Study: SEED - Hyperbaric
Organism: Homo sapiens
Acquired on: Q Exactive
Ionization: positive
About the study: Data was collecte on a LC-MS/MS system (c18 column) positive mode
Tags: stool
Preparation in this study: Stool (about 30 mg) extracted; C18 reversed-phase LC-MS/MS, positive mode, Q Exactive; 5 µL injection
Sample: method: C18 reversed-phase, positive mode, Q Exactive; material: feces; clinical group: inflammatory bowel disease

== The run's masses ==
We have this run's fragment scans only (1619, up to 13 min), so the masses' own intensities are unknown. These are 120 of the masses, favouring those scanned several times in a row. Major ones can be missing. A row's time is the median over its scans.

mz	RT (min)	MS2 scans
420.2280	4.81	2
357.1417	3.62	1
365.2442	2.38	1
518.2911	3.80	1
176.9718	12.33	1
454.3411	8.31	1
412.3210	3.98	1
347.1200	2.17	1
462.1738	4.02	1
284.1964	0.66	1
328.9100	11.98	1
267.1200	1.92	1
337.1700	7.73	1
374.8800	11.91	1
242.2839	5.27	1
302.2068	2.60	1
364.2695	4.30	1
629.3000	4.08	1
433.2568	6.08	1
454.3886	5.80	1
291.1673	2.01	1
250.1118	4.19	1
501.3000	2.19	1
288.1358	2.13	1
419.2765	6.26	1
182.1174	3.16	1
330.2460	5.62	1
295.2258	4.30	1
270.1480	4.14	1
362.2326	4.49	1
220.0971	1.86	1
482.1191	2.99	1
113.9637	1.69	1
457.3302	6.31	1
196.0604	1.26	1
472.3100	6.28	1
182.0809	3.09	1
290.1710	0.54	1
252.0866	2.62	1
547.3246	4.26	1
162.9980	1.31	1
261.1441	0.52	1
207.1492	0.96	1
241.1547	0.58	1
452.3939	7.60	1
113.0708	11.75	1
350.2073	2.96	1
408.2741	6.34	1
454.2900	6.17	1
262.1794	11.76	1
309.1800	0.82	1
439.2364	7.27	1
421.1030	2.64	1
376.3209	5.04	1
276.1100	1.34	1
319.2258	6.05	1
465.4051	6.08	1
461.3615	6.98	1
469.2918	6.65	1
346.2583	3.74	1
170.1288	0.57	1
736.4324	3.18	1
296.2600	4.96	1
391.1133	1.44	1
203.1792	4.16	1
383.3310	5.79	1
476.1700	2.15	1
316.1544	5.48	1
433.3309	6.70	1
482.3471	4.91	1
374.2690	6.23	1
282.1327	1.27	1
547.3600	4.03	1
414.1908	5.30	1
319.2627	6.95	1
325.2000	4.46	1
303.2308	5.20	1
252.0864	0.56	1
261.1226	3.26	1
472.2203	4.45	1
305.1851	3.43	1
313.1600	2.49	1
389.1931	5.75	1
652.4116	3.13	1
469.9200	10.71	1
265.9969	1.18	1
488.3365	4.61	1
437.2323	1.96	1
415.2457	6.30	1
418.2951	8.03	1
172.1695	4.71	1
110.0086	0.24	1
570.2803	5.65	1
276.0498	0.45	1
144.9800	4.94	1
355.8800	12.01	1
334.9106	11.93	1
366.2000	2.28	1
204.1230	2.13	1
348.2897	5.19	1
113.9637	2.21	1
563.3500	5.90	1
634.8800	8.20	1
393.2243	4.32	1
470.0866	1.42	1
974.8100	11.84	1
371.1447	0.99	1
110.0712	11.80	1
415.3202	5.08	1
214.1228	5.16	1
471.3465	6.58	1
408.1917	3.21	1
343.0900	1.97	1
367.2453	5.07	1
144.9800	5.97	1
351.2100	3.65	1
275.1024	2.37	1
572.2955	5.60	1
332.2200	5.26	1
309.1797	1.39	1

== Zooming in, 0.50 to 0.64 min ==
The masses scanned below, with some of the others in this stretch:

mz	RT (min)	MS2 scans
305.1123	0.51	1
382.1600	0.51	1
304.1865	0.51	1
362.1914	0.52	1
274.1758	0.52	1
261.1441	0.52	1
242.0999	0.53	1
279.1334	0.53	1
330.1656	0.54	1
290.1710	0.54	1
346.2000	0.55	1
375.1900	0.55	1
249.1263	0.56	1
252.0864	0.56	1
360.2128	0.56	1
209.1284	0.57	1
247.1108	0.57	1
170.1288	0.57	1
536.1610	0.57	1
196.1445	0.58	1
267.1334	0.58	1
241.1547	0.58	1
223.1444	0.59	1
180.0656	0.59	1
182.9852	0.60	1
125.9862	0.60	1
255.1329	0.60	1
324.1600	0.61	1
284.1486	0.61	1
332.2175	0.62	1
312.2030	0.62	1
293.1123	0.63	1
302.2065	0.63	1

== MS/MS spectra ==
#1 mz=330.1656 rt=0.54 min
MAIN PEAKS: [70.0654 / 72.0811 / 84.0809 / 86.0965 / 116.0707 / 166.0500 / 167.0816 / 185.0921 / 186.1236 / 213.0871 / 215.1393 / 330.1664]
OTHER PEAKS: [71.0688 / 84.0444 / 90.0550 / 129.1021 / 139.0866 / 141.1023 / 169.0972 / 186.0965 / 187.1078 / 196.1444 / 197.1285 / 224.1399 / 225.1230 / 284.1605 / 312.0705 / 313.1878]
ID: C14H24N3O6+; most likely C14H23N3O6 as [M+H]+. No structure assigned.
Annotated peaks: m/z 70.0654 C4H8N+ | m/z 72.0811 C4H10N+ | m/z 84.0809 C5H10N+ | m/z 86.0965 C5H12N+ | m/z 90.0550 C3H8NO2+ | m/z 116.0707 C5H10NO2+ | m/z 129.1021 C6H13N2O+ | m/z 139.0866 C7H11N2O+ (C7H13NO5 lost) | m/z 166.0500 C8H8NO3+ (C6H16N2O3 lost) | m/z 167.0816 C8H11N2O2+ (C6H13NO4 lost) | m/z 185.0921 C8H13N2O3+ (C6H11NO3 lost) | m/z 186.1236 C8H16N3O2+ (C6H8O4 lost) | m/z 196.1444 C10H18N3O+ (C4H6O5 lost) | m/z 197.1285 C10H17N2O2+ (C4H7NO4 lost) | m/z 213.0871 C9H13N2O4+ (C5H11NO2 lost) | m/z 215.1393 C10H19N2O3+ (C4H5NO3 lost) | m/z 284.1605 C13H22N3O4+ (CH2O2 lost) | m/z 330.1664 C14H24N3O6+ precursor

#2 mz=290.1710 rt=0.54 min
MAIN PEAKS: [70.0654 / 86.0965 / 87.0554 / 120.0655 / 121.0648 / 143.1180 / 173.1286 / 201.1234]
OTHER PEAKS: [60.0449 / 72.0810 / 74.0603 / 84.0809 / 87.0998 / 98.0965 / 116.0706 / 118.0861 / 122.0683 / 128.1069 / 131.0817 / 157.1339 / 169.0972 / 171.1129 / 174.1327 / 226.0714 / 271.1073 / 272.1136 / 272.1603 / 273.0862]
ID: C12H24N3O5+; most likely C12H23N3O5 as [M+H]+. No structure assigned. Class: Carboxylic acids and derivatives.
Possible structures for C12H23N3O5 [M+H]+ (probability): 0.08 Leu-Ser-Ala, CC(C)CC(N)C(=O)NC(CO)C(=O)NC(C)C(=O)O | 0.07 Ser-Leu-Ala, CC(C)CC(NC(=O)C(N)CO)C(=O)NC(C)C(=O)O | 0.06 Gly-Leu-Thr, CC(C)CC(NC(=O)CN)C(=O)NC(C(=O)O)C(C)O | 0.79 other
Annotated peaks: m/z 60.0449 C2H6NO+ | m/z 70.0654 C4H8N+ | m/z 72.0810 C4H10N+ | m/z 74.0603 C3H8NO+ | m/z 84.0809 C5H10N+ | m/z 86.0965 C5H12N+ | m/z 87.0554 C3H7N2O+ | m/z 116.0706 C5H10NO2+ (C7H14N2O3 lost) | m/z 118.0861 C5H12NO2+ (C7H12N2O3 lost) | m/z 120.0655 C4H10NO3+ (C8H14N2O2 lost) | m/z 121.0648 C8H9O+ | m/z 128.1069 C7H14NO+ (C5H10N2O4 lost) | m/z 143.1180 C7H15N2O+ (C5H9NO4 lost) | m/z 157.1339 C8H17N2O+ (C4H7NO4 lost) | m/z 169.0972 C8H13N2O2+ (C4H11NO3 lost) | m/z 171.1129 C8H15N2O2+ (C4H9NO3 lost) | m/z 173.1286 C8H17N2O2+ (C4H7NO3 lost) | m/z 201.1234 C9H17N2O3+ (C3H7NO2 lost) | m/z 272.1603 C12H22N3O4+ (H2O lost)

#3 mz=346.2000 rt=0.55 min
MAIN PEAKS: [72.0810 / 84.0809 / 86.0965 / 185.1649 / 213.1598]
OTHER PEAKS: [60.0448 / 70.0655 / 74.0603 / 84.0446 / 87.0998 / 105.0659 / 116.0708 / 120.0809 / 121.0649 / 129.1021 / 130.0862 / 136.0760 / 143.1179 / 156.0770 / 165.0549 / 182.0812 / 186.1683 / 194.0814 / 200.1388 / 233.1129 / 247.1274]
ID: Fragments with one fitting formula: 86.0965 C5H12N+, 84.0809 C5H10N+, 72.0810 C4H10N+, 70.0655 C4H8N+.

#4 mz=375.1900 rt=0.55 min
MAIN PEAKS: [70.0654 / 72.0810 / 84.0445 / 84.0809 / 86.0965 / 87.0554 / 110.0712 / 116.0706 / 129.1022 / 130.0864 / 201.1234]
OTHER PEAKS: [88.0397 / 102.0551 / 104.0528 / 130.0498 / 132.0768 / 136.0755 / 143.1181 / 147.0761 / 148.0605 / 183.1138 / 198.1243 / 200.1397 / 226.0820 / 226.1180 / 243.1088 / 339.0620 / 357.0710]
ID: Fragments with one fitting formula: 147.0761 C5H11N2O3+, 143.1181 C7H15N2O+, 130.0864 C6H12NO2+, 130.0498 C5H8NO3+, 129.1022 C6H13N2O+, 116.0706 C5H10NO2+, 110.0712 C5H8N3+, 102.0551 C4H8NO2+, 88.0397 C3H6NO2+, 87.0554 C3H7N2O+, 86.0965 C5H12N+, 84.0809 C5H10N+, 84.0445 C4H6NO+, 72.0810 C4H10N+, 70.0654 C4H8N+.

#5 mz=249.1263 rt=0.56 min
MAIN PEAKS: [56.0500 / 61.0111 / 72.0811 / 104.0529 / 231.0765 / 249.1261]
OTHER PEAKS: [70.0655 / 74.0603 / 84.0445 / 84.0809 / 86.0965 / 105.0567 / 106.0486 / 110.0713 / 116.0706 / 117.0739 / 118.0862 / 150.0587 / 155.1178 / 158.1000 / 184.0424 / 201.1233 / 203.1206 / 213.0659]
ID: [M+H]+ of met-val (C10H20N2O3S); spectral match. O=C(NC(C(=O)O)C(C)C)C(N)CCSC. (Organic acids and derivatives / Carboxylic acids and derivatives).
Annotated peaks: m/z 56.0500 C3H6N+ (C7H15NO3S lost) | m/z 61.0111 C2H5S+ (C8H16N2O3 lost) | m/z 70.0655 C4H8N+ (C6H13NO3S lost) | m/z 72.0811 C4H10N+ valine immonium | m/z 74.0603 C3H8NO+ (C7H13NO2S lost) | m/z 84.0445 C4H6NO+ (C6H15NO2S lost) | m/z 84.0809 C5H10N+ (C5H11NO3S lost) | m/z 86.0965 C5H12N+ (C5H9NO3S lost) | m/z 104.0529 C4H10NS+ from *C(N)CCSC | m/z 116.0706 C5H10NO2+ from *NC(C(=O)O)C(C)C | m/z 118.0862 C5H12NO2+ from *NC(C(=O)O)C(C)C | m/z 155.1178 C8H15N2O+ (C2H6O2S lost) | m/z 158.1000 C8H16NS+ (C2H5NO3 lost) | m/z 201.1233 C9H17N2O3+ (CH4S lost) | m/z 203.1206 C9H19N2OS+ (CH2O2 lost) | m/z 249.1261 C10H21N2O3S+ precursor

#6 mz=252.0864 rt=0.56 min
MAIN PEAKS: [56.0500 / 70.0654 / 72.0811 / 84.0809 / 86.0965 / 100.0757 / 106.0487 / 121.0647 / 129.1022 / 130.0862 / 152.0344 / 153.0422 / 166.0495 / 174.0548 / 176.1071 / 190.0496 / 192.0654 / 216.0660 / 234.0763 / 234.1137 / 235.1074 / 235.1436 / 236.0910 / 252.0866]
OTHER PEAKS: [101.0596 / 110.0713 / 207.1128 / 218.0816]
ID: Ion formula C12H14NO5+; adduct and structure open.
Annotated peaks: m/z 56.0500 C3H6N+ (C9H8O5 lost) | m/z 70.0654 C4H8N+ (C8H6O5 lost) | m/z 72.0811 C4H10N+ (C8H4O5 lost) | m/z 84.0809 C5H10N+ (C7H4O5 lost) | m/z 100.0757 C5H10NO+ (C7H4O4 lost) | m/z 101.0596 C5H9O2+ (C7H5NO3 lost) | m/z 121.0647 C8H9O+ (C4H5NO4 lost) | m/z 152.0344 C7H6NO3+ (C5H8O2 lost) | m/z 153.0422 C7H7NO3+• | m/z 166.0495 C8H8NO3+ (C4H6O2 lost) | m/z 174.0548 C10H8NO2+ (C2H6O3 lost) | m/z 190.0496 C10H8NO3+ (C2H6O2 lost) | m/z 192.0654 C10H10NO3+ (C2H4O2 lost) | m/z 216.0660 C12H10NO3+ (2 H2O lost) | m/z 234.0763 C12H12NO4+ (H2O lost) | m/z 252.0866 C12H14NO5+ precursor

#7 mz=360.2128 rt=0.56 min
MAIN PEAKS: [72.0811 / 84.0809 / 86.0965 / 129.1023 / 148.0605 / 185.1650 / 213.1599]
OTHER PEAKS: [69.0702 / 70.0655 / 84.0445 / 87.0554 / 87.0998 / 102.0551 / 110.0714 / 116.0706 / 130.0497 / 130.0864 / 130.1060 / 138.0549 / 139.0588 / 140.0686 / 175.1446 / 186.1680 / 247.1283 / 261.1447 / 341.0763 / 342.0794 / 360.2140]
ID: C16H30N3O6+; most likely C16H29N3O6 as [M+H]+. No structure assigned. Class: Polypeptides.
Possible structures for C16H29N3O6 [M+H]+ (probability): 0.18 Leu-Val-Glu, CC(C)CC(N)C(=O)NC(C(=O)NC(CCC(=O)O)C(=O)O)C(C)C | 0.09 Ile-Val-Glu, CCC(C)C(N)C(=O)NC(C(=O)NC(CCC(=O)O)C(=O)O)C(C)C | 0.04 Val-Leu-Glu, CC(C)CC(NC(=O)C(N)C(C)C)C(=O)NC(CCC(=O)O)C(=O)O | 0.69 other
Annotated peaks: m/z 70.0655 C4H8N+ | m/z 72.0811 C4H10N+ | m/z 84.0809 C5H10N+ | m/z 86.0965 C5H12N+ | m/z 129.1023 C6H13N2O+ | m/z 138.0549 C7H8NO2+ | m/z 148.0605 C5H10NO4+ | m/z 185.1650 C10H21N2O+ (C6H9NO5 lost) | m/z 213.1599 C11H21N2O2+ (C5H9NO4 lost) | m/z 247.1283 C10H19N2O5+ (C6H11NO lost) | m/z 360.2140 C16H30N3O6+ precursor

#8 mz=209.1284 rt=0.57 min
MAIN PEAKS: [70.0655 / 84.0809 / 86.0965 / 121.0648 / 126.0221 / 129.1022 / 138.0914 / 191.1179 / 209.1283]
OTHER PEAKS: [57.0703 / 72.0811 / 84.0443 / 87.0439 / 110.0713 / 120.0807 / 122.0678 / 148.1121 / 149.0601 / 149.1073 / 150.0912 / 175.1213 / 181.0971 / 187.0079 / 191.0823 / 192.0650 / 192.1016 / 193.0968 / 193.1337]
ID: Ion formula C11H17N2O2+; adduct and structure open.
Annotated peaks: m/z 70.0655 C4H8N+ (C7H9NO2 lost) | m/z 72.0811 C4H10N+ (C7H7NO2 lost) | m/z 84.0443 C4H6NO+ (C7H11NO lost) | m/z 84.0809 C5H10N+ (C6H7NO2 lost) | m/z 86.0965 C5H12N+ (C6H5NO2 lost) | m/z 121.0648 C8H9O+ (C3H8N2O lost) | m/z 129.1022 C6H13N2O+ (C5H4O lost) | m/z 138.0914 C8H12NO+ (C3H5NO lost) | m/z 148.1121 C10H14N+ (CH3NO2 lost) | m/z 149.0601 C9H9O2+ (C2H8N2 lost) | m/z 149.1073 C9H13N2+ (C2H4O2 lost) | m/z 150.0912 C9H12NO+ (C2H5NO lost) | m/z 181.0971 C9H13N2O2+ (C2H4 lost) | m/z 191.1179 C11H15N2O+ (H2O lost) | m/z 192.1016 C11H14NO2+ (NH3 lost) | m/z 209.1283 C11H17N2O2+ precursor

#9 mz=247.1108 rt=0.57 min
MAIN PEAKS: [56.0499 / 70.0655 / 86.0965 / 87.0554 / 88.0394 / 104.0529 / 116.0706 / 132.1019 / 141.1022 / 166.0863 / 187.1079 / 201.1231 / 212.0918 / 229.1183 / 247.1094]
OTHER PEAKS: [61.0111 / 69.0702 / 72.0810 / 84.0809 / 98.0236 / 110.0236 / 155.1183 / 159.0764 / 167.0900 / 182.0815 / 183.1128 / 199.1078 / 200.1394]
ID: [M+H]+ of C10H18N2O3S; a weak lead is Methionylproline, CSCCC(N)C(=O)N1CCCC1C(=O)O or something close to it. Class: Carboxylic acids and derivatives.
Annotated peaks: m/z 56.0499 C3H6N+ (C7H13NO3S lost) | m/z 61.0111 C2H5S+ (C8H14N2O3 lost) | m/z 69.0702 C5H9+ (C5H10N2O3S lost) | m/z 70.0655 C4H8N+ (C6H11NO3S lost) | m/z 84.0809 C5H10N+ (C5H9NO3S lost) | m/z 86.0965 C5H12N+ (C5H7NO3S lost) | m/z 87.0554 C3H7N2O+ (C7H12O2S lost) | m/z 88.0394 C3H6NO2+ (C7H13NOS lost) | m/z 104.0529 C4H10NS+ (C6H9NO3 lost) | m/z 110.0236 C5H4NO2+ | m/z 116.0706 C5H10NO2+ (C5H9NOS lost) | m/z 132.1019 C6H14NO2+ (C4H5NOS lost) | m/z 141.1022 C7H13N2O+ (C3H6O2S lost) | m/z 159.0764 C6H11N2O3+ (C4H8S lost) | m/z 166.0863 C9H12NO2+ | m/z 183.1128 C9H15N2O2+ (CH4OS lost) | m/z 187.1079 C8H15N2O3+ (C2H4S lost) | m/z 199.1078 C9H15N2O3+ (CH4S lost) | m/z 201.1231 C9H17N2O3+ (CH2S lost) | m/z 247.1094 C10H19N2O3S+ precursor

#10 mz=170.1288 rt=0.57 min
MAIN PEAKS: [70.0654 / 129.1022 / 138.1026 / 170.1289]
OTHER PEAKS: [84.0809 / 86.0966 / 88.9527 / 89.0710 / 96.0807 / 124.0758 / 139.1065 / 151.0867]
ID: Tentative composition C8H16N3O+.
Annotated peaks: m/z 70.0654 C4H8N+ (C4H8N2O lost) | m/z 86.0966 C5H12N+ (C3H4N2O lost) | m/z 129.1022 C6H13N2O+ (C2H3N lost) | m/z 138.1026 C7H12N3+ (CH4O lost) | m/z 170.1289 C8H16N3O+ precursor

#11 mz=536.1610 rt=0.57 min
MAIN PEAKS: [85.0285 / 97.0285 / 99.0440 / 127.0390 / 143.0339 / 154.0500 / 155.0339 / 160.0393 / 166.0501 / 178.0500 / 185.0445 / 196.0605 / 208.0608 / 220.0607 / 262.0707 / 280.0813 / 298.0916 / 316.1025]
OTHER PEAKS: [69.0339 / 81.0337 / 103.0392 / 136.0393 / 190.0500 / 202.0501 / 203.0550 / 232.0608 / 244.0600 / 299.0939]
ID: Fragments with one fitting formula: 154.0500 C7H8NO3+, 127.0390 C6H7O3+, 103.0392 C4H7O3+, 99.0440 C5H7O2+, 97.0285 C5H5O2+, 85.0285 C4H5O2+, 81.0337 C5H5O+, 69.0339 C4H5O+.

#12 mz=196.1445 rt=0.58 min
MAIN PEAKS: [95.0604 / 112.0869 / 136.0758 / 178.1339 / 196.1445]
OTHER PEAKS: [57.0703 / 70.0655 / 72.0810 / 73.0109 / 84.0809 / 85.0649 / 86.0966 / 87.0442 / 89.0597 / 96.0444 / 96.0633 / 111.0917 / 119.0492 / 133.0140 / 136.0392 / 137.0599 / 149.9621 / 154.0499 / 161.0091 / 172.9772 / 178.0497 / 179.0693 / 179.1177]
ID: C10H18N3O+; most likely C10H17N3O as [M+H]+. No structure assigned. Class: Fatty Acyls.
Annotated peaks: m/z 57.0703 C4H9+ (C6H9N3O lost) | m/z 84.0809 C5H10N+ (C5H8N2O lost) | m/z 85.0649 C5H9O+ (C5H9N3 lost) | m/z 86.0966 C5H12N+ (C5H6N2O lost) | m/z 95.0604 C5H7N2+ (C5H11NO lost) | m/z 111.0917 C6H11N2+ (C4H7NO lost) | m/z 112.0869 C5H10N3+ (C5H8O lost) | m/z 136.0758 C8H10NO+ (C2H8N2 lost) | m/z 178.1339 C10H16N3+ (H2O lost) | m/z 196.1445 C10H18N3O+ precursor

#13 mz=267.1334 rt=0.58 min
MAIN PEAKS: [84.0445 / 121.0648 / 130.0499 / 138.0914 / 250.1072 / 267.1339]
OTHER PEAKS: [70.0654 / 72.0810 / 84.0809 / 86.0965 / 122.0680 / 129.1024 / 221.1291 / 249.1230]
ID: [M+H]+ of C13H18N2O4, probably gamma-glutamyltyramine, NC(CCC(=O)NCCc1ccc(O)cc1)C(=O)O. Class: Carboxylic acids and derivatives.
Possible structures for C13H18N2O4 [M+H]+ (probability): 0.71 gamma-glutamyltyramine, NC(CCC(=O)NCCc1ccc(O)cc1)C(=O)O | 0.03 NC(=O)CCC(NCCc1ccc(O)cc1)C(=O)O | 0.26 other
Annotated peaks: m/z 84.0445 C4H6NO+ (C9H13NO3 lost) | m/z 84.0809 C5H10N+ (C8H9NO4 lost) | m/z 86.0965 C5H12N+ (C8H7NO4 lost) | m/z 121.0648 C8H9O+ from *CCc1ccc(O)cc1 | m/z 130.0499 C5H8NO3+ from *C(=O)CCC(N)C(=O)O | m/z 138.0914 C8H12NO+ from *NCCc1ccc(O)cc1 | m/z 221.1291 C12H17N2O2+ (CH2O2 lost) | m/z 250.1072 C13H16NO4+ (NH3 lost) | m/z 267.1339 C13H19N2O4+ precursor

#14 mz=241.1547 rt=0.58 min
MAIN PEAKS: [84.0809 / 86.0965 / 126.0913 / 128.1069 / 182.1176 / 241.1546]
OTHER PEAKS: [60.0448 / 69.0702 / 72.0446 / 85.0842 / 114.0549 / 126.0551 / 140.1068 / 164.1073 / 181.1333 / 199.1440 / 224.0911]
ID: Ion formula C12H21N2O3+; adduct and structure open.
Annotated peaks: m/z 69.0702 C5H9+ (C7H12N2O3 lost) | m/z 72.0446 C3H6NO+ (C9H15NO2 lost) | m/z 84.0809 C5H10N+ (C7H11NO3 lost) | m/z 86.0965 C5H12N+ (C7H9NO3 lost) | m/z 114.0549 C5H8NO2+ (C7H13NO lost) | m/z 126.0913 C7H12NO+ (C5H9NO2 lost) | m/z 128.1069 C7H14NO+ (C5H7NO2 lost) | m/z 182.1176 C10H16NO2+ (C2H5NO lost) | m/z 199.1440 C10H19N2O2+ (C2H2O lost) | m/z 241.1546 C12H21N2O3+ precursor

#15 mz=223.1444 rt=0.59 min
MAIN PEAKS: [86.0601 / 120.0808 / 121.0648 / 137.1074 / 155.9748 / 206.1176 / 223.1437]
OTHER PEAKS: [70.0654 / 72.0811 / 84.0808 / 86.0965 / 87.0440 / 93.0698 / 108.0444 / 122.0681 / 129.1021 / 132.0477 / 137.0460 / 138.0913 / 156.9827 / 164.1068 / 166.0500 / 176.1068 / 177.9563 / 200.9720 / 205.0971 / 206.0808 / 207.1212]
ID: Ion formula C12H19N2O2+; adduct and structure open.
Annotated peaks: m/z 70.0654 C4H8N+ (C8H11NO2 lost) | m/z 72.0811 C4H10N+ (C8H9NO2 lost) | m/z 84.0808 C5H10N+ (C7H9NO2 lost) | m/z 86.0601 C4H8NO+ (C8H11NO lost) | m/z 86.0965 C5H12N+ (C7H7NO2 lost) | m/z 87.0440 C4H7O2+ (C8H12N2 lost) | m/z 108.0444 C6H6NO+ (C6H13NO lost) | m/z 120.0808 C8H10N+ (C4H9NO2 lost) | m/z 121.0648 C8H9O+ (C4H10N2O lost) | m/z 137.1074 C8H13N2+ (C4H6O2 lost) | m/z 138.0913 C8H12NO+ (C4H7NO lost) | m/z 206.1176 C12H16NO2+ (NH3 lost) | m/z 223.1437 C12H19N2O2+ precursor

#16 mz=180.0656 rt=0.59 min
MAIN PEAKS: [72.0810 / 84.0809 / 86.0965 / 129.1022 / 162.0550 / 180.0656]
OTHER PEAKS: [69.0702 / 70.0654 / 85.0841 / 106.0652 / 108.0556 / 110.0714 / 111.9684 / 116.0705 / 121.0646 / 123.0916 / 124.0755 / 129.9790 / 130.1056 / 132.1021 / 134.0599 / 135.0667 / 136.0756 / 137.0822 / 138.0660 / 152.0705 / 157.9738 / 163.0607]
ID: C9H10NO3+; most likely C9H9NO3 as [M+H]+. No structure assigned.

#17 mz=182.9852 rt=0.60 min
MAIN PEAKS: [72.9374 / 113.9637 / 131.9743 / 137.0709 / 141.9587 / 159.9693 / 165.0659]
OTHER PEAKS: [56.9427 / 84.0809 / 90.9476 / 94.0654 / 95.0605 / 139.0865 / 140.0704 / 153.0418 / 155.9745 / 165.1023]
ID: Likely inorganic or metal-containing ion.

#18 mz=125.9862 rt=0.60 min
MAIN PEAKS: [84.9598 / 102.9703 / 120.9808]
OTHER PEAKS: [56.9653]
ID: Probably not a sample metabolite as such: calcium adduct ion, CaC3H4NO2+.

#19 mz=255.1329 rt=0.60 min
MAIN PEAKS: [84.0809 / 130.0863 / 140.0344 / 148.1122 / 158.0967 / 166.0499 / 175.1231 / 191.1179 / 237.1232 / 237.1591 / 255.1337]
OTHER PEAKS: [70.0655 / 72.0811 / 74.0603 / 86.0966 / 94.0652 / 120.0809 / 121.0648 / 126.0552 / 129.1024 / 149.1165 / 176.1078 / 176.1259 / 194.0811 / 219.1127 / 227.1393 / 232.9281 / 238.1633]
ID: [M+H]+ of C12H18N2O4; a weak lead is pyrraline, NC(CCCCn1c(C=O)ccc1CO)C(=O)O or something close to it. Class: Carboxylic acids and derivatives.
Possible structures for C12H18N2O4 [M+H]+ (probability): 0.18 pyrraline, NC(CCCCn1c(C=O)ccc1CO)C(=O)O | 0.82 other
Annotated peaks: m/z 70.0655 C4H8N+ (C8H11NO4 lost) | m/z 72.0811 C4H10N+ (C8H9NO4 lost) | m/z 74.0603 C3H8NO+ (C9H11NO3 lost) | m/z 84.0809 C5H10N+ (C7H9NO4 lost) | m/z 86.0966 C5H12N+ (C7H7NO4 lost) | m/z 94.0652 C6H8N+ (C6H11NO4 lost) | m/z 120.0809 C8H10N+ (C4H9NO4 lost) | m/z 121.0648 C8H9O+ (C4H10N2O3 lost) | m/z 126.0552 C6H8NO2+ (C6H11NO2 lost) | m/z 129.1024 C6H13N2O+ (C6H6O3 lost) | m/z 130.0863 C6H12NO2+ (C6H7NO2 lost) | m/z 140.0344 C6H6NO3+ (C6H13NO lost) | m/z 148.1122 C10H14N+ (C2H5NO4 lost) | m/z 158.0967 C11H12N+ | m/z 166.0499 C8H8NO3+ (C4H11NO lost) | m/z 175.1231 C11H15N2+ (CH4O4 lost) | m/z 176.1078 C11H14NO+ (CH5NO3 lost) | m/z 191.1179 C11H15N2O+ (CH2O2 + H2O lost) | m/z 194.0811 C10H12NO3+ (C2H7NO lost) | m/z 219.1127 C12H15N2O2+ (2 H2O lost) | m/z 227.1393 C11H19N2O3+ (CO lost) | m/z 237.1232 C12H17N2O3+ (H2O lost) | m/z 255.1337 C12H19N2O4+ precursor

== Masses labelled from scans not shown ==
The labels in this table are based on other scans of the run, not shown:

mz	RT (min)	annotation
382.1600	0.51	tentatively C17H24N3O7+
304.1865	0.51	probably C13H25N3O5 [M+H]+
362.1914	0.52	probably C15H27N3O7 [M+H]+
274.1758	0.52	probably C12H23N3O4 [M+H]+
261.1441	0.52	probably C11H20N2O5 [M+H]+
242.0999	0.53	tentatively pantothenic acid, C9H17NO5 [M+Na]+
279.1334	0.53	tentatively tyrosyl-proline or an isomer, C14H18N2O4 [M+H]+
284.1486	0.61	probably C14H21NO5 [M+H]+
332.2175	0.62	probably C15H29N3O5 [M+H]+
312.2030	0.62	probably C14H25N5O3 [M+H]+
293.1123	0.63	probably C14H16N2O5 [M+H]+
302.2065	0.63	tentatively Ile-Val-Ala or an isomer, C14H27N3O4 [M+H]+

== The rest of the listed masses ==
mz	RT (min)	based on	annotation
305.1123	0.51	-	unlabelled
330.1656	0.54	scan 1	probably C14H23N3O6 [M+H]+
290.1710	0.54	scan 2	probably C12H23N3O5 [M+H]+
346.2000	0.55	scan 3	unlabelled
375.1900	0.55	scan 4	unlabelled
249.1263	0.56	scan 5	putatively met-val, C10H20N2O3S [M+H]+
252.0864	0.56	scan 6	C12H14NO5+
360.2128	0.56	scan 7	probably C16H29N3O6 [M+H]+
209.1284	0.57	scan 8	C11H17N2O2+
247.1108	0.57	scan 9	tentatively Methionylproline or an isomer, C10H18N2O3S [M+H]+
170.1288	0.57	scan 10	tentatively C8H16N3O+
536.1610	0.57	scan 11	unlabelled
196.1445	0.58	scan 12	probably C10H17N3O [M+H]+
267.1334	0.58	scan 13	likely gamma-glutamyltyramine, C13H18N2O4 [M+H]+
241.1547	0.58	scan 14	C12H21N2O3+
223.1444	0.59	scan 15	C12H19N2O2+
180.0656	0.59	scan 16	probably C9H9NO3 [M+H]+
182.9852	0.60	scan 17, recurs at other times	probably an inorganic or metal-containing ion (perhaps background, or a peak's tail)
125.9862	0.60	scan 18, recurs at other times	probably a calcium adduct ion (perhaps background, or a peak's tail)
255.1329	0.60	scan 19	tentatively pyrraline or an isomer, C12H18N2O4 [M+H]+
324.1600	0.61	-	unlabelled